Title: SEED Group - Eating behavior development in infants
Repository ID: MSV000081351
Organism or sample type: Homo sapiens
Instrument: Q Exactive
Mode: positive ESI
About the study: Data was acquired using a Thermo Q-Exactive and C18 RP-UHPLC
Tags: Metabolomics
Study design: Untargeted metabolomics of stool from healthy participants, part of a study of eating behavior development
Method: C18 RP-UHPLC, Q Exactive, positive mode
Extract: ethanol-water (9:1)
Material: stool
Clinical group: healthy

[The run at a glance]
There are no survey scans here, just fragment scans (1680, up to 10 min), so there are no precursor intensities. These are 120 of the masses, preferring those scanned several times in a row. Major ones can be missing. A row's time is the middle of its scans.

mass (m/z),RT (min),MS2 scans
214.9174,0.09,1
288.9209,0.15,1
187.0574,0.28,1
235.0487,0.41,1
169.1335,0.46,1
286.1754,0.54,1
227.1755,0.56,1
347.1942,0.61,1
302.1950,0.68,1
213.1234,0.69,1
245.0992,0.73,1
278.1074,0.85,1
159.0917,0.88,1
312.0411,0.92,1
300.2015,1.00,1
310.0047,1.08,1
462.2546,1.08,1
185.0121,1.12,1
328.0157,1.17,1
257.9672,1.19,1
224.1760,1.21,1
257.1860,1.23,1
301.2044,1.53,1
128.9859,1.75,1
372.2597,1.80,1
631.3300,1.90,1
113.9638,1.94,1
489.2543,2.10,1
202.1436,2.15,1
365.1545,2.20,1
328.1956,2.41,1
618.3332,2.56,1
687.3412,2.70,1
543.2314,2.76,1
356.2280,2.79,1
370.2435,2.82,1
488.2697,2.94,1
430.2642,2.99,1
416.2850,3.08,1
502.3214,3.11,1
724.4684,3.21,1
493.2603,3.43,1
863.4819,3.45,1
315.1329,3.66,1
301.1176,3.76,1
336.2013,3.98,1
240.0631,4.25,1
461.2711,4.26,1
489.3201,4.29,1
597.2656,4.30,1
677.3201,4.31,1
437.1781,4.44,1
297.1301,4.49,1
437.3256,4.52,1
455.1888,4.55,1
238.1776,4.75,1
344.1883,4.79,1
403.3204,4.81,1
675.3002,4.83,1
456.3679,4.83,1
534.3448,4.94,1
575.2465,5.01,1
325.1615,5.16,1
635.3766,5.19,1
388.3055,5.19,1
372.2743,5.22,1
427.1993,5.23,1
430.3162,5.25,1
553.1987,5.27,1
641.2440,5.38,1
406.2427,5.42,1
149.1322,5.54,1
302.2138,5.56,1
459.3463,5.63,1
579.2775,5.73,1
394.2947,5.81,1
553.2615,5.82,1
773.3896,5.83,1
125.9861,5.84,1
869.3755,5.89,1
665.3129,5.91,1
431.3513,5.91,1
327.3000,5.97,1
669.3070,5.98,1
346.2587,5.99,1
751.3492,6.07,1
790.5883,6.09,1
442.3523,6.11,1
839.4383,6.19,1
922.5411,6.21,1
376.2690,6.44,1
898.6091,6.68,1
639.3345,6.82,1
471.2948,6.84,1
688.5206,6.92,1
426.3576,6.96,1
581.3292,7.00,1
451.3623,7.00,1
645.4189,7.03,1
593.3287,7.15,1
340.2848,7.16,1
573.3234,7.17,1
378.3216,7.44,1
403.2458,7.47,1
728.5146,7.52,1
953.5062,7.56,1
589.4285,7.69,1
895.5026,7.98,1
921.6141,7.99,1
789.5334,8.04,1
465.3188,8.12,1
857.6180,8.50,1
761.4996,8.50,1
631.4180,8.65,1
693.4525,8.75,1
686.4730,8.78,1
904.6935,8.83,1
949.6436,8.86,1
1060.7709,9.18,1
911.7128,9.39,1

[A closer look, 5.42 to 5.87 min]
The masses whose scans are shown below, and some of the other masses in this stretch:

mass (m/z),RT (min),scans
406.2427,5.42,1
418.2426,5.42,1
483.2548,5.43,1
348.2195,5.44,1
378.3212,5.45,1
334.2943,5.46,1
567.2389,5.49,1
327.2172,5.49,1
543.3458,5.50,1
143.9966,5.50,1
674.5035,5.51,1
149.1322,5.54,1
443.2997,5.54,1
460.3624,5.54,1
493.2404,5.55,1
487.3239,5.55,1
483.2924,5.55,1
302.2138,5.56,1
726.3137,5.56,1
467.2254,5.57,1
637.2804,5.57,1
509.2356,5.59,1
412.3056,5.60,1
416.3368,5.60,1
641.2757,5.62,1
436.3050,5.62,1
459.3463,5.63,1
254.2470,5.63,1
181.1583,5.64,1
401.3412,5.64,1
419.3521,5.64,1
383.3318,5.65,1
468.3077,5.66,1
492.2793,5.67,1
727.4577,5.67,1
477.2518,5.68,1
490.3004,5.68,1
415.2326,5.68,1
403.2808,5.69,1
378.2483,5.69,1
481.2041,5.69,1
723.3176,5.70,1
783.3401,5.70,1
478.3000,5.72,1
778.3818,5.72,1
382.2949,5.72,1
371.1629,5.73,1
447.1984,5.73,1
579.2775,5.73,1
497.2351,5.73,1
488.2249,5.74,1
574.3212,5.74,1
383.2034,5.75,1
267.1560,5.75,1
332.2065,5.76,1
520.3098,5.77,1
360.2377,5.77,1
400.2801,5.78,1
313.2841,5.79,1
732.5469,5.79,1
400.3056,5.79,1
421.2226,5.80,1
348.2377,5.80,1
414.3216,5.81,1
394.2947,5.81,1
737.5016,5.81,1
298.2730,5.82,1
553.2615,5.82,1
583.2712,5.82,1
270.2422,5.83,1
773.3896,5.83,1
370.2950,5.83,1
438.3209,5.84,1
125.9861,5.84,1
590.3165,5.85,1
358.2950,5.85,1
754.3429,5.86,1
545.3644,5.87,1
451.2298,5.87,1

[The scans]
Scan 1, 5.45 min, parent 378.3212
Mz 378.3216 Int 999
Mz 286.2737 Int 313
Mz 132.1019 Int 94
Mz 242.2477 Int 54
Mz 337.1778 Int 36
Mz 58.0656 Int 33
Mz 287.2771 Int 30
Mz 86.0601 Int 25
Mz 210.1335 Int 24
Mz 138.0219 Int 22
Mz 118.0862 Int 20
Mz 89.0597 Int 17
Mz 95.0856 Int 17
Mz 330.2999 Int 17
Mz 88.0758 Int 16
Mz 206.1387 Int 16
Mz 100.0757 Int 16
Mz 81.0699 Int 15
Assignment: Ion formula C20H44NO5+; adduct and structure open.
Fragment ions: 58.0656 C3H8N+; 81.0699 C6H9+; 86.0601 C4H8NO+; 88.0758 C4H10NO+; 95.0856 C7H11+; 100.0757 C5H10NO+; 118.0862 C5H12NO2+; 132.1019 C6H14NO2+; 206.1387 C9H20NO4+ (loss of C11H24O); 210.1335 C8H20NO5+ (loss of C12H24); 242.2477 C15H32NO+ (loss of C5H12O4); 286.2737 C17H36NO2+ (loss of C3H8O3); 330.2999 C19H40NO3+ (loss of CH4O2); 378.3216 C20H44NO5+ (precursor)

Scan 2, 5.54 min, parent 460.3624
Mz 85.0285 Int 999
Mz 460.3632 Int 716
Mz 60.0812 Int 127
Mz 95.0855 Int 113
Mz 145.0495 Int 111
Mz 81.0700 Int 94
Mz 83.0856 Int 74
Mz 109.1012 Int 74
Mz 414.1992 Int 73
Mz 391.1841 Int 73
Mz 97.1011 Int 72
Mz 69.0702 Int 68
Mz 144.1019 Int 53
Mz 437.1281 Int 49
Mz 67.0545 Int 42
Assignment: [M+H]+ of CAR 18:0;O2, C25H49NO6 (rule-based lipid annotation).
Fragment ions: 60.0812 C3H10N+; 67.0545 C5H7+; 69.0702 C5H9+; 81.0700 C6H9+; 83.0856 C6H11+; 85.0285 C4H5O2+; 95.0855 C7H11+; 97.1011 C7H13+; 109.1012 C8H13+; 144.1019 C7H14NO2+; 145.0495 C6H9O4+; 460.3632 C25H50NO6+ (precursor)

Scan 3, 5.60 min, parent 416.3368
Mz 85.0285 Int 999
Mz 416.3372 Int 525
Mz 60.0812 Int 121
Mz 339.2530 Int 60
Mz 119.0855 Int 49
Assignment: acylcarnitine; CAR 16:0;O; C23H45NO5; [M+H]+. Only the carbons, unsaturation and extra oxygens of the chain are known.
Fragment ions: 60.0812 C3H10N+; 85.0285 C4H5O2+; 119.0855 C9H11+; 339.2530 C20H35O4+; 416.3372 C23H46NO5+ (precursor)

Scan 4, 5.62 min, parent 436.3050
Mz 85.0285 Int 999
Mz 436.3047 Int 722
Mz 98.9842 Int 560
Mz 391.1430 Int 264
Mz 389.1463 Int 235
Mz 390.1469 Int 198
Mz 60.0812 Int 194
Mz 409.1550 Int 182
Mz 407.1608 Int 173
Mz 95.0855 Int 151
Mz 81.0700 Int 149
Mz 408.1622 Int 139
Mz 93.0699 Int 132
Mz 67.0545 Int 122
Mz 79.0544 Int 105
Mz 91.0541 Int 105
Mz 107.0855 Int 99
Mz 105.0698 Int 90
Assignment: acylcarnitine; CAR 18:4;O; C25H41NO5; [M+H]+.
Fragment ions: 60.0812 C3H10N+; 67.0545 C5H7+; 79.0544 C6H7+; 81.0700 C6H9+; 85.0285 C4H5O2+; 91.0541 C7H7+; 93.0699 C7H9+; 95.0855 C7H11+; 105.0698 C8H9+; 107.0855 C8H11+; 436.3047 C25H42NO5+ (precursor)

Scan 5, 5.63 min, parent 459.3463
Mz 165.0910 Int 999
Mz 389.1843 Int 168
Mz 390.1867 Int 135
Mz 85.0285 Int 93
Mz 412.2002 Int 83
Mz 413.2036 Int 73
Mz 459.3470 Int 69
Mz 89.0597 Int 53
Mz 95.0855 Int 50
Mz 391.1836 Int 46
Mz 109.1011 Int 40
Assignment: Ion formula C29H47O4+; adduct and structure open. Likely class: Prenol lipids.
Fragment ions: 85.0285 C4H5O2+; 95.0855 C7H11+; 109.1011 C8H13+; 165.0910 C10H13O2+; 459.3470 C29H47O4+ (precursor)

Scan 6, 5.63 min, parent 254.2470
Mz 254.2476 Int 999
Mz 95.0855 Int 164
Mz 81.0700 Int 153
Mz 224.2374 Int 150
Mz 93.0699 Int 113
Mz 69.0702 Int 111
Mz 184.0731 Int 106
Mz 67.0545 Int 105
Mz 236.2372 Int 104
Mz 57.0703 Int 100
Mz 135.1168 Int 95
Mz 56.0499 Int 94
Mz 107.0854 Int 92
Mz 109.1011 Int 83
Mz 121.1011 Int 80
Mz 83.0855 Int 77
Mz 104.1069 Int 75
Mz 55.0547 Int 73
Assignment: Precursor ion composition C16H32NO+; no structure assigned.
Fragment ions: 55.0547 C4H7+ (loss of C12H25NO); 56.0499 C3H6N+ (loss of C13H26O); 57.0703 C4H9+ (loss of C12H23NO); 67.0545 C5H7+ (loss of C11H25NO); 69.0702 C5H9+ (loss of C11H23NO); 81.0700 C6H9+ (loss of C10H23NO); 83.0855 C6H11+ (loss of C10H21NO); 93.0699 C7H9+; 95.0855 C7H11+ (loss of C9H21NO); 104.1069 C5H14NO+ (loss of C11H18); 107.0854 C8H11+; 109.1011 C8H13+ (loss of C8H19NO); 121.1011 C9H13+; 135.1168 C10H15+; 224.2374 C15H30N+ (loss of CH2O); 236.2372 C16H30N+ (loss of H2O); 254.2476 C16H32NO+ (precursor)

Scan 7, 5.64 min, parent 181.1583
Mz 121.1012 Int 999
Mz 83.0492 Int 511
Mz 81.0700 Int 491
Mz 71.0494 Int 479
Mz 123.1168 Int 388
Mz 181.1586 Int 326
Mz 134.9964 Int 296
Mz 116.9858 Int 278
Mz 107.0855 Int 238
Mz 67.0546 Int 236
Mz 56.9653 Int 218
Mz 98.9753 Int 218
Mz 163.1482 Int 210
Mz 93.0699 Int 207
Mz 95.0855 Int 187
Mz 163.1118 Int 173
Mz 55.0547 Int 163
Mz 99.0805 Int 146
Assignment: Ion formula C12H21O+; adduct and structure open.
Fragment ions: 55.0547 C4H7+ (loss of C8H14O); 67.0546 C5H7+ (loss of C7H14O); 71.0494 C4H7O+ (loss of C8H14); 81.0700 C6H9+ (loss of C6H12O); 83.0492 C5H7O+ (loss of C7H14); 93.0699 C7H9+ (loss of C5H12O); 95.0855 C7H11+ (loss of C5H10O); 99.0805 C6H11O+ (loss of C6H10); 107.0855 C8H11+ (loss of C4H10O); 121.1012 C9H13+ (loss of C3H8O); 123.1168 C9H15+ (loss of C3H6O); 163.1482 C12H19+ (loss of H2O); 181.1586 C12H21O+ (precursor)

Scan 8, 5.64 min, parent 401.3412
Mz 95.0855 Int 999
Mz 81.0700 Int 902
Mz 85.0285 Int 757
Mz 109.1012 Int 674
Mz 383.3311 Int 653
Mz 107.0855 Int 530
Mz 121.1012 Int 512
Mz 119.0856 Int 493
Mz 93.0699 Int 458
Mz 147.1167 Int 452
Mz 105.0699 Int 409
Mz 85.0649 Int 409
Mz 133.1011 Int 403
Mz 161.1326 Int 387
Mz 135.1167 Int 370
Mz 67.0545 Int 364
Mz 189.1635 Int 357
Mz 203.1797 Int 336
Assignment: Ion formula C27H45O2+; adduct and structure open.
Fragment ions: 67.0545 C5H7+; 81.0700 C6H9+; 85.0285 C4H5O2+; 85.0649 C5H9O+; 93.0699 C7H9+; 95.0855 C7H11+; 105.0699 C8H9+; 107.0855 C8H11+; 109.1012 C8H13+; 119.0856 C9H11+; 121.1012 C9H13+; 135.1167 C10H15+; 147.1167 C11H15+; 161.1326 C12H17+; 189.1635 C14H21+; 203.1797 C15H23+ (loss of C12H22O2); 383.3311 C27H43O+ (loss of H2O)

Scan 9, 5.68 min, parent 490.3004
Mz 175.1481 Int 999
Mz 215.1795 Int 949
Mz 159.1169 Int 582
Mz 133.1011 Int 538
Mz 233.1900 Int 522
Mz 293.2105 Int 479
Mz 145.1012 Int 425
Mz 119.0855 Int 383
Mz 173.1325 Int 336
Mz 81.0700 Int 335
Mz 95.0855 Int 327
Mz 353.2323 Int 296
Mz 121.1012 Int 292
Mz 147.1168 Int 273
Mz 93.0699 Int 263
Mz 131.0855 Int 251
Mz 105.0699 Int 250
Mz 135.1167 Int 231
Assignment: C24H44NO9+; most likely C24H40O9 as [M+NH4]+. No structure assigned.
Fragment ions: 81.0700 C6H9+; 93.0699 C7H9+; 95.0855 C7H11+; 105.0699 C8H9+; 119.0855 C9H11+; 121.1012 C9H13+; 131.0855 C10H11+; 135.1167 C10H15+; 145.1012 C11H13+; 147.1168 C11H15+; 159.1169 C12H15+; 173.1325 C13H17+; 175.1481 C13H19+; 215.1795 C16H23+; 233.1900 C16H25O+; 293.2105 C18H29O3+ (loss of C6H15NO6); 353.2323 C20H33O5+ (loss of C4H11NO4)

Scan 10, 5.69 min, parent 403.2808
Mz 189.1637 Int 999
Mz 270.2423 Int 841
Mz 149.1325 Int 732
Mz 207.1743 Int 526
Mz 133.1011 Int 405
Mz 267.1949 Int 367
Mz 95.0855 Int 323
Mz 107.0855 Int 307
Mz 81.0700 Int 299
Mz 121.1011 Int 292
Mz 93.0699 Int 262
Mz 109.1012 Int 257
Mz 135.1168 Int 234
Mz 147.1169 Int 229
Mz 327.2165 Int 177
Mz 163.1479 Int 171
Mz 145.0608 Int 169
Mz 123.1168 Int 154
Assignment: C20H39N2O6+; most likely C20H38N2O6 as [M+H]+. No structure assigned.
Fragment ions: 81.0700 C6H9+; 93.0699 C7H9+; 95.0855 C7H11+; 107.0855 C8H11+; 109.1012 C8H13+; 121.1011 C9H13+; 123.1168 C9H15+; 135.1168 C10H15+; 145.0608 C5H9N2O3+; 147.1169 C11H15+; 149.1325 C11H17+; 163.1479 C12H19+; 189.1637 C14H21+; 207.1743 C14H23O+ (loss of C6H16N2O5); 267.1949 C16H27O3+ (loss of C4H12N2O3); 270.2423 C16H32NO2+ (loss of C4H7NO4); 327.2165 C18H31O5+ (loss of C2H8N2O)
Candidates for C20H38N2O6 [M+H]+, with the chance of each: CC(C)CCCCCCCCCC(O)CC(=O)NCC(=O)NC(CO)C(=O)O (in silico): 0.11; CCCCCCCCCCCCC(O)CC(=O)NCC(=O)NC(CO)C(=O)O (in silico): 0.05; something else: 0.84

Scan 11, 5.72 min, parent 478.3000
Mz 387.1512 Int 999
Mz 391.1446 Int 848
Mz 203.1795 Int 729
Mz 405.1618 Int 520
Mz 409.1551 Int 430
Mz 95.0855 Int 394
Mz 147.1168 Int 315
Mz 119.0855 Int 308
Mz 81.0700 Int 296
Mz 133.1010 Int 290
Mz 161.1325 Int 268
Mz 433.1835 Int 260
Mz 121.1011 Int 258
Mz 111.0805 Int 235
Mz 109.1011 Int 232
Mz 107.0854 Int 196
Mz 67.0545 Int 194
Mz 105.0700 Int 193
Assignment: Low-mass fragments fit 161.1325 C12H17+, 147.1168 C11H15+, 121.1011 C9H13+, 119.0855 C9H11+, 111.0805 C7H11O+, 109.1011 C8H13+, 107.0854 C8H11+, 105.0700 C8H9+, 95.0855 C7H11+, 81.0700 C6H9+, 67.0545 C5H7+. Formula: undetermined. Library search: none.

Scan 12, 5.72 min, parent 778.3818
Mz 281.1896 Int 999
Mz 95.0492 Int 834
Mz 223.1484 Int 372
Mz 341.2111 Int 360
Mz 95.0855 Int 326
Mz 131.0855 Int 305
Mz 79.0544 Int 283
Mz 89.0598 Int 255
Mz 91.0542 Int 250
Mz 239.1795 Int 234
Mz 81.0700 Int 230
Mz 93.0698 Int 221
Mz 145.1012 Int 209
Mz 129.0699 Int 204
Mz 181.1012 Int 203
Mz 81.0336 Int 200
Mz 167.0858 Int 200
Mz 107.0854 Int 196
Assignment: Ion formula probably C36H60NO17+.
Fragment ions: 79.0544 C6H7+; 81.0336 C5H5O+; 81.0700 C6H9+; 89.0598 C4H9O2+; 91.0542 C7H7+; 93.0698 C7H9+; 95.0492 C6H7O+; 95.0855 C7H11+; 107.0854 C8H11+; 129.0699 C10H9+; 131.0855 C10H11+; 145.1012 C11H13+; 167.0858 C13H11+; 181.1012 C14H13+; 223.1484 C17H19+; 239.1795 C18H23+; 281.1896 C20H25O+; 341.2111 C22H29O3+

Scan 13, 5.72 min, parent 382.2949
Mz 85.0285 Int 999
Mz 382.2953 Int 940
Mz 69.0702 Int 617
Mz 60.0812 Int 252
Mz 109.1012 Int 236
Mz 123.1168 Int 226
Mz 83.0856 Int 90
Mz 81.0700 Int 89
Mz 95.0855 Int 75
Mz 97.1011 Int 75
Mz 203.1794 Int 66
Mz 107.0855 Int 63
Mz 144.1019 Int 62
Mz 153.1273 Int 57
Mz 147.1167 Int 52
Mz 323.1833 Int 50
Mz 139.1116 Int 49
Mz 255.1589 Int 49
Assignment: Ion formula C22H40NO4+; adduct and structure open.
Fragment ions: 60.0812 C3H10N+; 69.0702 C5H9+; 81.0700 C6H9+; 83.0856 C6H11+; 85.0285 C4H5O2+; 95.0855 C7H11+; 97.1011 C7H13+; 107.0855 C8H11+; 109.1012 C8H13+; 123.1168 C9H15+; 139.1116 C9H15O+; 144.1019 C7H14NO2+; 147.1167 C11H15+; 153.1273 C10H17O+; 203.1794 C15H23+ (loss of C7H17NO4); 255.1589 C14H23O4+ (loss of C8H17N); 382.2953 C22H40NO4+ (precursor)

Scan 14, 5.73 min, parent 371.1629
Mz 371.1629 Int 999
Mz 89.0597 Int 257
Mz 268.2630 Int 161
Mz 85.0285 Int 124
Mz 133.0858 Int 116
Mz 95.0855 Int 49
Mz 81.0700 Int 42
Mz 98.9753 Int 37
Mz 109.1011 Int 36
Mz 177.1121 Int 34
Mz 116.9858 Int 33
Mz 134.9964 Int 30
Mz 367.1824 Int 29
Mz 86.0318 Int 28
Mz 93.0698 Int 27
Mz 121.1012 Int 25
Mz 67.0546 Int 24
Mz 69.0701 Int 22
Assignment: Low-mass fragments fit 121.1012 C9H13+, 109.1011 C8H13+, 95.0855 C7H11+, 93.0698 C7H9+, 89.0597 C4H9O2+, 85.0285 C4H5O2+, 81.0700 C6H9+, 69.0701 C5H9+, 67.0546 C5H7+. Commonly read as 89.0597 (polyethylene glycol unit), though other structures fit. Formula: undetermined. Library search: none.

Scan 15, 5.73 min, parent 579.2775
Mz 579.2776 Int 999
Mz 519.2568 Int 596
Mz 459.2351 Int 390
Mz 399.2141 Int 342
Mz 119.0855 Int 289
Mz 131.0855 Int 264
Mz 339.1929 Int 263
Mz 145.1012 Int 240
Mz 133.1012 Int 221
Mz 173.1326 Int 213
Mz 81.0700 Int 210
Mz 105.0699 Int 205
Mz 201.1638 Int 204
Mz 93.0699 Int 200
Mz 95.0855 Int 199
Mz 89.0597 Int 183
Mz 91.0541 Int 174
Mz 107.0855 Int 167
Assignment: Ion formula probably C28H44NaO11+.
Fragment ions: 81.0700 C6H9+; 89.0597 C4H9O2+; 91.0541 C7H7+; 93.0699 C7H9+; 95.0855 C7H11+; 105.0699 C8H9+; 107.0855 C8H11+; 119.0855 C9H11+; 131.0855 C10H11+; 145.1012 C11H13+; 173.1326 C13H17+; 201.1638 C15H21+; 339.1929 C20H28NaO3+; 399.2141 C22H32NaO5+ (loss of C6H12O6); 459.2351 C24H36NaO7+ (loss of C4H8O4); 519.2568 C26H40NaO9+ (loss of C2H4O2); 579.2776 C28H44NaO11+ (precursor)

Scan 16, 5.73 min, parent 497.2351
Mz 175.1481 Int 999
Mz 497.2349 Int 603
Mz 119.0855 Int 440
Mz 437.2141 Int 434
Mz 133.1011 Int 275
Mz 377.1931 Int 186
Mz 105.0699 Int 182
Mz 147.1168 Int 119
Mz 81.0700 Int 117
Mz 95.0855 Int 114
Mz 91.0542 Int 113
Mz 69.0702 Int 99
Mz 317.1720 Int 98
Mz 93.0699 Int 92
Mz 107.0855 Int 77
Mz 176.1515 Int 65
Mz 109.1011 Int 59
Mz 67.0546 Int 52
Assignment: Mass differences fit C2H4O2 to 437.2141. Low-mass fragments fit 147.1168 C11H15+, 119.0855 C9H11+, 109.1011 C8H13+, 107.0855 C8H11+, 105.0699 C8H9+, 95.0855 C7H11+, 93.0699 C7H9+, 91.0542 C7H7+, 81.0700 C6H9+, 69.0702 C5H9+, 67.0546 C5H7+. Formula candidates: C20H37N2O12+ 0.12. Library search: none.

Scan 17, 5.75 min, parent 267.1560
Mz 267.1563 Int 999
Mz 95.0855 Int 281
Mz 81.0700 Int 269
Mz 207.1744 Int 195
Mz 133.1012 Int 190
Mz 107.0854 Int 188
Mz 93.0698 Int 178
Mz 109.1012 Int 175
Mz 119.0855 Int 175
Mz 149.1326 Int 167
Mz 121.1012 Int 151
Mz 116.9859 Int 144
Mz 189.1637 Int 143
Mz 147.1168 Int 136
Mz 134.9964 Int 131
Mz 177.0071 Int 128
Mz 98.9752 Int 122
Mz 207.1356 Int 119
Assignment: Ion formula probably C13H24NaO4+.
Fragment ions: 81.0700 C6H9+ (loss of C7H15NaO4); 93.0698 C7H9+; 95.0855 C7H11+ (loss of C6H13NaO4); 107.0854 C8H11+; 109.1012 C8H13+ (loss of C5H11NaO4); 119.0855 C9H11+; 121.1012 C9H13+; 147.1168 C11H15+; 149.1326 C11H17+; 207.1356 C11H20NaO2+ (loss of C2H4O2); 267.1563 C13H24NaO4+ (precursor)

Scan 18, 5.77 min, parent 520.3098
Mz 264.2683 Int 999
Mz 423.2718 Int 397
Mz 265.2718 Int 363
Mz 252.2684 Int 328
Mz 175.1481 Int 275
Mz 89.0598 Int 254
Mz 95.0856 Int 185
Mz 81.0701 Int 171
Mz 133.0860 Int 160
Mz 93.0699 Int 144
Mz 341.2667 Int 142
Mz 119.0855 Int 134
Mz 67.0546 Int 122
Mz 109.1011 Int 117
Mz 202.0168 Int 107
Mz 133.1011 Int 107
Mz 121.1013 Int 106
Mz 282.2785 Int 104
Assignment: Ion formula probably C23H47NNaO10+. Another ion of the same compound would help confirm this.
Fragment ions: 67.0546 C5H7+; 81.0701 C6H9+; 89.0598 C4H9O2+; 93.0699 C7H9+; 95.0856 C7H11+; 109.1011 C8H13+; 119.0855 C9H11+; 121.1013 C9H13+; 175.1481 C13H19+; 252.2684 C17H34N+; 264.2683 C18H34N+; 282.2785 C18H36NO+; 341.2667 C18H38NaO4+ (loss of C5H9NO6)

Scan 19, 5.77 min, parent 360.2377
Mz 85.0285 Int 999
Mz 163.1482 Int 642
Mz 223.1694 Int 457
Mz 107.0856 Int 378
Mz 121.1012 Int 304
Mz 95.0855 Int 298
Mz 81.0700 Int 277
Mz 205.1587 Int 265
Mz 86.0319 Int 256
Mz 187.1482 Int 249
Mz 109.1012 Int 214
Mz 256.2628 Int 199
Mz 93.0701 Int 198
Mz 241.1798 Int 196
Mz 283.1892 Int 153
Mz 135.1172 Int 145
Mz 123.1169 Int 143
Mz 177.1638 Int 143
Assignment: [M+H]+ of CAR 11:1;O2, C18H33NO6 (rule-based lipid annotation).
Fragment ions: 81.0700 C6H9+; 85.0285 C4H5O2+; 93.0701 C7H9+; 95.0855 C7H11+; 107.0856 C8H11+; 109.1012 C8H13+; 121.1012 C9H13+; 123.1169 C9H15+; 135.1172 C10H15+; 163.1482 C12H19+ (loss of C6H15NO6); 177.1638 C13H21+ (loss of C5H13NO6); 187.1482 C14H19+; 223.1694 C14H23O2+ (loss of C4H11NO4); 241.1798 C14H25O3+ (loss of C4H9NO3); 283.1892 C16H27O4+ (loss of C2H7NO2)

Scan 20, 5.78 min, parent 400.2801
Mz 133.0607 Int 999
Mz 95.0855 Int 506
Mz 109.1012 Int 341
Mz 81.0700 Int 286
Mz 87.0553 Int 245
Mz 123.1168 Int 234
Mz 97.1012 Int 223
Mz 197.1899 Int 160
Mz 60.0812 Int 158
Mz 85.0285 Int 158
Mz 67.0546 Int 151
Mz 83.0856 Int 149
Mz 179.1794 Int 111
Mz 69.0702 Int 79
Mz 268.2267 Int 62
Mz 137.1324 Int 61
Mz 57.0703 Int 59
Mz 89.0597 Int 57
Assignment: [M+H]+ of C20H37N3O5; a weak lead is CCCCCCCCCCCCCC(=O)NCC(=O)NC(CC(N)=O)C(=O)O or something close to it.
Fragment ions: 57.0703 C4H9+; 60.0812 C3H10N+; 67.0546 C5H7+; 69.0702 C5H9+; 81.0700 C6H9+; 83.0856 C6H11+; 85.0285 C4H5O2+; 87.0553 C3H7N2O+; 95.0855 C7H11+; 97.1012 C7H13+; 109.1012 C8H13+; 123.1168 C9H15+; 133.0607 C4H9N2O3+; 137.1324 C10H17+; 179.1794 C13H23+; 197.1899 C13H25O+; 268.2267 C16H30NO2+ (loss of C4H8N2O3)

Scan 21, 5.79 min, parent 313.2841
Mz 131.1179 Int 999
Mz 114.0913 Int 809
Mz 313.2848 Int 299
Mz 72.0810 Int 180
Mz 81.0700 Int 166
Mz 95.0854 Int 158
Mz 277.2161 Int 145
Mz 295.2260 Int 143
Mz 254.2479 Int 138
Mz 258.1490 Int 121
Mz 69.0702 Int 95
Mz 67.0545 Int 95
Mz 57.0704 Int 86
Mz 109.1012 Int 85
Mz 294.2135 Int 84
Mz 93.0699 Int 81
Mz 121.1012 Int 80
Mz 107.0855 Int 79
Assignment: C18H37N2O2+; most likely C18H36N2O2 as [M+H]+. No structure assigned. Likely class: Carboximidic acids and derivatives.
Fragment ions: 57.0704 C4H9+; 67.0545 C5H7+; 69.0702 C5H9+; 72.0810 C4H10N+; 81.0700 C6H9+; 93.0699 C7H9+; 95.0854 C7H11+; 107.0855 C8H11+; 109.1012 C8H13+; 114.0913 C6H12NO+ (loss of C12H25NO); 121.1012 C9H13+; 131.1179 C6H15N2O+ (loss of C12H22O); 254.2479 C16H32NO+ (loss of C2H5NO); 313.2848 C18H37N2O2+ (precursor)
Candidates for C18H36N2O2 [M+H]+, with the chance of each: CCCCCCCCCCCC(=O)NCCCCNC(C)=O (in silico): 0.22; something else: 0.78

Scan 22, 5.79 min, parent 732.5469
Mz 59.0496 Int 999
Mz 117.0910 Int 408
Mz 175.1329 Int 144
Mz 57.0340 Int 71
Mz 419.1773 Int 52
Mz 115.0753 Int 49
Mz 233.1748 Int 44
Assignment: PPG (12), CC(O)COC(C)COC(C)COC(C)COC(C)COC(C)COC(C)COC(C)COC(C)COC(C)COC(C)COC(C)CO; C36H74O13, [M+NH4]+. No standard was run.
Fragment ions: 57.0340 C3H5O+; 59.0496 C3H7O+; 115.0753 C6H11O2+; 117.0910 C6H13O2+; 175.1329 C9H19O3+; 233.1748 C12H25O4+
Candidates for C36H74O13 [M+NH4]+, with the chance of each: PPG (12), CC(O)COC(C)COC(C)COC(C)COC(C)COC(C)COC(C)COC(C)COC(C)COC(C)COC(C)COC(C)CO: 0.95; something else: 0.05

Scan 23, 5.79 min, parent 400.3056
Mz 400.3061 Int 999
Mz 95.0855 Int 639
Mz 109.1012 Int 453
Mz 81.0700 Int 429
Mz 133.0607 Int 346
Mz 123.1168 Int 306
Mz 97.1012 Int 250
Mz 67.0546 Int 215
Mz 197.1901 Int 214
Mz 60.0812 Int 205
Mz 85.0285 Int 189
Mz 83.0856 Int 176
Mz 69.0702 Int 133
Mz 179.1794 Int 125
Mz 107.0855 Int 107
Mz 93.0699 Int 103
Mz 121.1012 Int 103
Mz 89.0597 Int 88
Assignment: C22H42NO5+; most likely C22H41NO5 as [M+H]+. No structure assigned.
Fragment ions: 60.0812 C3H10N+; 67.0546 C5H7+; 69.0702 C5H9+; 81.0700 C6H9+; 83.0856 C6H11+; 85.0285 C4H5O2+; 93.0699 C7H9+; 95.0855 C7H11+; 97.1012 C7H13+; 107.0855 C8H11+; 109.1012 C8H13+; 121.1012 C9H13+; 123.1168 C9H15+; 179.1794 C13H23+; 197.1901 C13H25O+; 400.3061 C22H42NO5+ (precursor)

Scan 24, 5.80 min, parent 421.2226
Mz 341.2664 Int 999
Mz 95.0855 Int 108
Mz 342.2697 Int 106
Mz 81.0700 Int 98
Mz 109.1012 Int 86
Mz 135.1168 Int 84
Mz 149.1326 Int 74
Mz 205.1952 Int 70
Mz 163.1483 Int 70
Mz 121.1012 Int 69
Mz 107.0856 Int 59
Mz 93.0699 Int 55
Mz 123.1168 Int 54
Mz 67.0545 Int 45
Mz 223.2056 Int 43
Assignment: Ion formula probably C18H38NaO7S+.
Fragment ions: 67.0545 C5H7+; 81.0700 C6H9+; 93.0699 C7H9+; 95.0855 C7H11+; 107.0856 C8H11+; 109.1012 C8H13+; 121.1012 C9H13+; 123.1168 C9H15+; 135.1168 C10H15+; 149.1326 C11H17+; 163.1483 C12H19+; 205.1952 C15H25+; 223.2056 C15H27O+; 341.2664 C18H38NaO4+ (loss of SO3)
Candidates for C18H38O7S [M+Na]+, with the chance of each: 2-[2-(2-dodecoxyethoxy)ethoxy]ethyl hydrogen sulfate, CCCCCCCCCCCCOCCOCCOCCOS(=O)(=O)O: 0.35; something else: 0.65

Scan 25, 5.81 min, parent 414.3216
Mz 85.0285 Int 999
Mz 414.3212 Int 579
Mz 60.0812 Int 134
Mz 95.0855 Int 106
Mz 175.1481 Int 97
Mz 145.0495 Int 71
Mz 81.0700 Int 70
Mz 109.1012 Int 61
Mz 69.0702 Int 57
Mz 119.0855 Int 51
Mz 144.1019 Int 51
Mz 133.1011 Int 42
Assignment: Lipid: CAR 16:1;O (C23H43NO5, [M+H]+).
Fragment ions: 60.0812 C3H10N+; 69.0702 C5H9+; 81.0700 C6H9+; 85.0285 C4H5O2+; 95.0855 C7H11+; 109.1012 C8H13+; 119.0855 C9H11+; 144.1019 C7H14NO2+; 145.0495 C6H9O4+; 175.1481 C13H19+; 414.3212 C23H44NO5+ (precursor)

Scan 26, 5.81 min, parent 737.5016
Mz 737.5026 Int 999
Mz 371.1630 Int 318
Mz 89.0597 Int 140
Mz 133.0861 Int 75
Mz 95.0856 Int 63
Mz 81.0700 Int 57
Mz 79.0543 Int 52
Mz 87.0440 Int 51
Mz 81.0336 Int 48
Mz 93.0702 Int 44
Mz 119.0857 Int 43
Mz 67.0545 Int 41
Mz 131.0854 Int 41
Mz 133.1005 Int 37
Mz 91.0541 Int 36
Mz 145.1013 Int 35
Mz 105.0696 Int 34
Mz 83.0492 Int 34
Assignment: Comes out with scan 22, and together they fit one molecule, C36H74O13, as [M+NH4]+ there and [M+Na]+ here. That would make the ion C36H74NaO13+.
Fragment ions: 67.0545 C5H7+; 79.0543 C6H7+; 81.0336 C5H5O+; 81.0700 C6H9+; 83.0492 C5H7O+; 87.0440 C4H7O2+; 89.0597 C4H9O2+; 91.0541 C7H7+; 93.0702 C7H9+; 95.0856 C7H11+; 105.0696 C8H9+; 119.0857 C9H11+; 131.0854 C10H11+; 145.1013 C11H13+; 737.5026 C36H74NaO13+ (precursor)

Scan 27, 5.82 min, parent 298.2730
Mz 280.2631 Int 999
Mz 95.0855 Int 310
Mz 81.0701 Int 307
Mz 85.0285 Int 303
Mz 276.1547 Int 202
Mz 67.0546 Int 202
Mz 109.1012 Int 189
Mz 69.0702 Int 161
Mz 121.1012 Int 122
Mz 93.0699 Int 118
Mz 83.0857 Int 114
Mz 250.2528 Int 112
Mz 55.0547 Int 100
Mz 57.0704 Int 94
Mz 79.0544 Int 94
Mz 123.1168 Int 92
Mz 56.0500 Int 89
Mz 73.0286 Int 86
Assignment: C18H36NO2+; most likely C18H35NO2 as [M+H]+. No structure assigned.
Fragment ions: 55.0547 C4H7+; 56.0500 C3H6N+; 57.0704 C4H9+; 67.0546 C5H7+; 69.0702 C5H9+; 73.0286 C3H5O2+; 79.0544 C6H7+; 81.0701 C6H9+; 83.0857 C6H11+; 85.0285 C4H5O2+; 93.0699 C7H9+; 95.0855 C7H11+; 109.1012 C8H13+ (loss of C10H23NO2); 121.1012 C9H13+; 123.1168 C9H15+ (loss of C9H21NO2); 250.2528 C17H32N+ (loss of CH4O2); 280.2631 C18H34NO+ (loss of H2O)

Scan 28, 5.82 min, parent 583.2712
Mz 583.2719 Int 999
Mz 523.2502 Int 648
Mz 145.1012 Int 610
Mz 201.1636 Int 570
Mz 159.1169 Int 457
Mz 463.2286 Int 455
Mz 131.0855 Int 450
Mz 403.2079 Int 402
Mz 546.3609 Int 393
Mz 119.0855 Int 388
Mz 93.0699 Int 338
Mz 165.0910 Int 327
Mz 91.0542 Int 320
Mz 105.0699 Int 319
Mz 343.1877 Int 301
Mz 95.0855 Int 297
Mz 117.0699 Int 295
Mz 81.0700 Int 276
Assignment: C27H44NaO12+; most likely C27H44O12 as [M+Na]+. No structure assigned. Another ion of the same compound would help confirm this.
Fragment ions: 81.0700 C6H9+; 91.0542 C7H7+; 93.0699 C7H9+; 95.0855 C7H11+; 105.0699 C8H9+; 117.0699 C9H9+; 119.0855 C9H11+; 131.0855 C10H11+; 145.1012 C11H13+; 159.1169 C12H15+; 165.0910 C10H13O2+; 201.1636 C15H21+; 343.1877 C19H28NaO4+; 403.2079 C21H32NaO6+ (loss of C6H12O6); 463.2286 C23H36NaO8+ (loss of C4H8O4); 523.2502 C25H40NaO10+ (loss of C2H4O2); 583.2719 C27H44NaO12+ (precursor)

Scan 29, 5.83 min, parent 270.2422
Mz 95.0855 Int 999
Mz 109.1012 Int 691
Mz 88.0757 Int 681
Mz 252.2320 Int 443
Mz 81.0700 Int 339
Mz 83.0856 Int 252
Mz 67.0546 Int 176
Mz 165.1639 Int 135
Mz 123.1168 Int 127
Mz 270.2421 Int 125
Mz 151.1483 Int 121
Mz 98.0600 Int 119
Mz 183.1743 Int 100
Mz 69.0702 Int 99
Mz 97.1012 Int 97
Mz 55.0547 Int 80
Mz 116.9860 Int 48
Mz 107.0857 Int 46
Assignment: Level 3: related to the [M+H]+ ion of N-lauroylethanolamine, CCCCCCCCCCCC(=O)NCCO, with +C2H2 (+26.0157 Da). Formula C16H31NO2, [M+H]+. The link is tentative.
Fragment ions: 55.0547 C4H7+; 67.0546 C5H7+; 69.0702 C5H9+; 81.0700 C6H9+ (loss of C10H23NO2); 83.0856 C6H11+ (loss of C10H21NO2); 88.0757 C4H10NO+ (loss of C12H22O); 95.0855 C7H11+ (loss of C9H21NO2); 97.1012 C7H13+ (loss of C9H19NO2); 107.0857 C8H11+; 109.1012 C8H13+ (loss of C8H19NO2); 123.1168 C9H15+ (loss of C7H17NO2); 252.2320 C16H30NO+ (loss of H2O); 270.2421 C16H32NO2+ (precursor)

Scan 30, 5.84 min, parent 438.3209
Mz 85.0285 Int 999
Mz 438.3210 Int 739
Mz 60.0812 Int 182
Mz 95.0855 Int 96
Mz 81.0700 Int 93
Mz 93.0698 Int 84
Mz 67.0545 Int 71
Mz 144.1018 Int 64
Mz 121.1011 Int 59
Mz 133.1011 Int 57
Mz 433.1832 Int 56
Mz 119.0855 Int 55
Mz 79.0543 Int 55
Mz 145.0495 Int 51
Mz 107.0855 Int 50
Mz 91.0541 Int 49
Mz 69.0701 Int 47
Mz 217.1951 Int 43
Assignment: [M+H]+ of CAR 18:3;O, C25H43NO5 (rule-based lipid annotation). The places of the oxygens and of any double bond are not determined.
Fragment ions: 60.0812 C3H10N+; 67.0545 C5H7+; 69.0701 C5H9+; 79.0543 C6H7+; 81.0700 C6H9+; 85.0285 C4H5O2+; 91.0541 C7H7+; 93.0698 C7H9+; 95.0855 C7H11+; 107.0855 C8H11+; 119.0855 C9H11+; 121.1011 C9H13+; 144.1018 C7H14NO2+; 145.0495 C6H9O4+; 217.1951 C16H25+; 438.3210 C25H44NO5+ (precursor)

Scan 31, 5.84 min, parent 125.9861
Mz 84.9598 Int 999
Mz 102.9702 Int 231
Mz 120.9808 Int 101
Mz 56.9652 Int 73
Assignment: Probably not a sample metabolite as such: calcium adduct ion, CaC3H4NO2+.

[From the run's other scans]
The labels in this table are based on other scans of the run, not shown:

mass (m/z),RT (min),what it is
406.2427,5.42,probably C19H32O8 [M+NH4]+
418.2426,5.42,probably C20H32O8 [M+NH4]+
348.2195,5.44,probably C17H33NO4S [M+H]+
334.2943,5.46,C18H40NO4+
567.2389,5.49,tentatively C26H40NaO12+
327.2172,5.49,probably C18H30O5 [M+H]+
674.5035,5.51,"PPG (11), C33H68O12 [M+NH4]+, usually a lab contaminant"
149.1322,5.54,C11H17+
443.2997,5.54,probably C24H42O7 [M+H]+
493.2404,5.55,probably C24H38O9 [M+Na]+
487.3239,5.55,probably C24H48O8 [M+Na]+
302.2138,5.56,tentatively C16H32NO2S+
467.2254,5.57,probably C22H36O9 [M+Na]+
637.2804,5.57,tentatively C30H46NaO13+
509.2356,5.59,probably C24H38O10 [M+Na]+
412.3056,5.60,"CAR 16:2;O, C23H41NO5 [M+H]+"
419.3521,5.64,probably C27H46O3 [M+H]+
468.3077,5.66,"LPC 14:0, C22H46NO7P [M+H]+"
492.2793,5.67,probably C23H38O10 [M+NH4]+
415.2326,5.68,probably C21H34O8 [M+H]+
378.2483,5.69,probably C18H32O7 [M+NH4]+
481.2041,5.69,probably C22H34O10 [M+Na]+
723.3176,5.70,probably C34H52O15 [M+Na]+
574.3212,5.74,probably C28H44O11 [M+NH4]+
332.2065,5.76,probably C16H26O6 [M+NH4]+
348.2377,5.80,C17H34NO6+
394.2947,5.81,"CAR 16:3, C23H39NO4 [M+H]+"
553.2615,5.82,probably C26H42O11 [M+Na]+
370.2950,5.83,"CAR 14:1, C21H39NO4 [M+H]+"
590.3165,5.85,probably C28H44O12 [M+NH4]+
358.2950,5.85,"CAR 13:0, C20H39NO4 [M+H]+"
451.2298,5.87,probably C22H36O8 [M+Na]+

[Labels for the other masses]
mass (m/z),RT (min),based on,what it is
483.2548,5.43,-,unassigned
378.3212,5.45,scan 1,C20H44NO5+
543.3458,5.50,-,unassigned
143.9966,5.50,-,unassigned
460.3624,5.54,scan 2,"CAR 18:0;O2, C25H49NO6 [M+H]+"
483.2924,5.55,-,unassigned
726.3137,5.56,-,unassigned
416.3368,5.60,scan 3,"CAR 16:0;O, C23H45NO5 [M+H]+"
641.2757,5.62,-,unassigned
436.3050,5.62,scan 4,"CAR 18:4;O, C25H41NO5 [M+H]+"
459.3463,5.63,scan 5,C29H47O4+
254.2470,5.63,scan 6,C16H32NO+
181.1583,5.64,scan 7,C12H21O+
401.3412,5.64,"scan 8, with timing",probably [M+H-H2O]+ of the molecule that gives 419.3521 (C27H46O3)
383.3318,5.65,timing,probably [M+H-2H2O]+ of the molecule that gives 419.3521 (C27H46O3)
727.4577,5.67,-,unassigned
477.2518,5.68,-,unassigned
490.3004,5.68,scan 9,probably C24H40O9 [M+NH4]+
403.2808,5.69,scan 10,probably C20H38N2O6 [M+H]+
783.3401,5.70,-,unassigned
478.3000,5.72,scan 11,unassigned
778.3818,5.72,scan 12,tentatively C36H60NO17+
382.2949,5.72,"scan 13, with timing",probably [M+H-H2O]+ of the molecule that gives 400.3056 (C22H41NO5)
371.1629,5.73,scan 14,unassigned
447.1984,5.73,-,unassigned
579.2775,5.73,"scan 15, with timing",probably [M+Na]+ of the molecule that gives 574.3212 (C28H44O11)
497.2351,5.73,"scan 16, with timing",probably [M+Na]+ of the molecule that gives 492.2793 (C23H38O10)
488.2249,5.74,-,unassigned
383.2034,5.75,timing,probably [M+Na]+ of the molecule that gives 378.2483 (C18H32O7)
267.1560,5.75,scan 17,tentatively C13H24NaO4+
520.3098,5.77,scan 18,tentatively C23H47NNaO10+
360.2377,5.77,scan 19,"CAR 11:1;O2, C18H33NO6 [M+H]+"
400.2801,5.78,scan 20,"tentatively CCCCCCCCCCCCCC(=O)NCC(=O)NC(CC(N)=O)C(=O)O or an isomer, C20H37N3O5 [M+H]+"
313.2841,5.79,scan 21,probably C18H36N2O2 [M+H]+
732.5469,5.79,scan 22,"PPG (12), C36H74O13 [M+NH4]+, usually a lab contaminant"
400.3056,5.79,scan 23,probably C22H41NO5 [M+H]+
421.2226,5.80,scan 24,tentatively C18H38NaO7S+
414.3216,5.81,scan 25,"CAR 16:1;O, C23H43NO5 [M+H]+"
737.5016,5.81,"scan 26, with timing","probably [M+Na]+ of the molecule that gives 732.5469 (PPG (12)), usually a lab contaminant"
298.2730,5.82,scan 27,probably C18H35NO2 [M+H]+
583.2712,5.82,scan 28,probably C27H44O12 [M+Na]+
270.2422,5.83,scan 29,probably C16H31NO2 [M+H]+
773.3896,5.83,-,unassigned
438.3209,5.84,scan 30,"CAR 18:3;O, C25H43NO5 [M+H]+"
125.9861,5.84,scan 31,probably a calcium adduct ion
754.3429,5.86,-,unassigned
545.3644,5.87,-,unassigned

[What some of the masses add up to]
- At 5.64 min, 3 masses probably come from one molecule, C27H46O3: 419.3521 [M+H]+, 401.3412 [M+H-H2O]+ and 383.3318 [M+H-2H2O]+.
- At 5.67 min, 2 masses probably come from one molecule, C23H38O10: 492.2793 [M+NH4]+ and 497.2351 [M+Na]+.
- At 5.69 min, 2 masses probably come from one molecule, C18H32O7: 378.2483 [M+NH4]+ and 383.2034 [M+Na]+.
- At 5.74 min, 2 masses probably come from one molecule, C28H44O11: 574.3212 [M+NH4]+ and 579.2775 [M+Na]+.
- At 5.79 min, 2 masses probably come from one molecule, PPG (12) (C36H74O13), usually a lab contaminant: 732.5469 [M+NH4]+ and 737.5016 [M+Na]+.
- At 5.79 min, 2 masses probably come from one molecule, C22H41NO5: 400.3056 [M+H]+ and 382.2949 [M+H-H2O]+.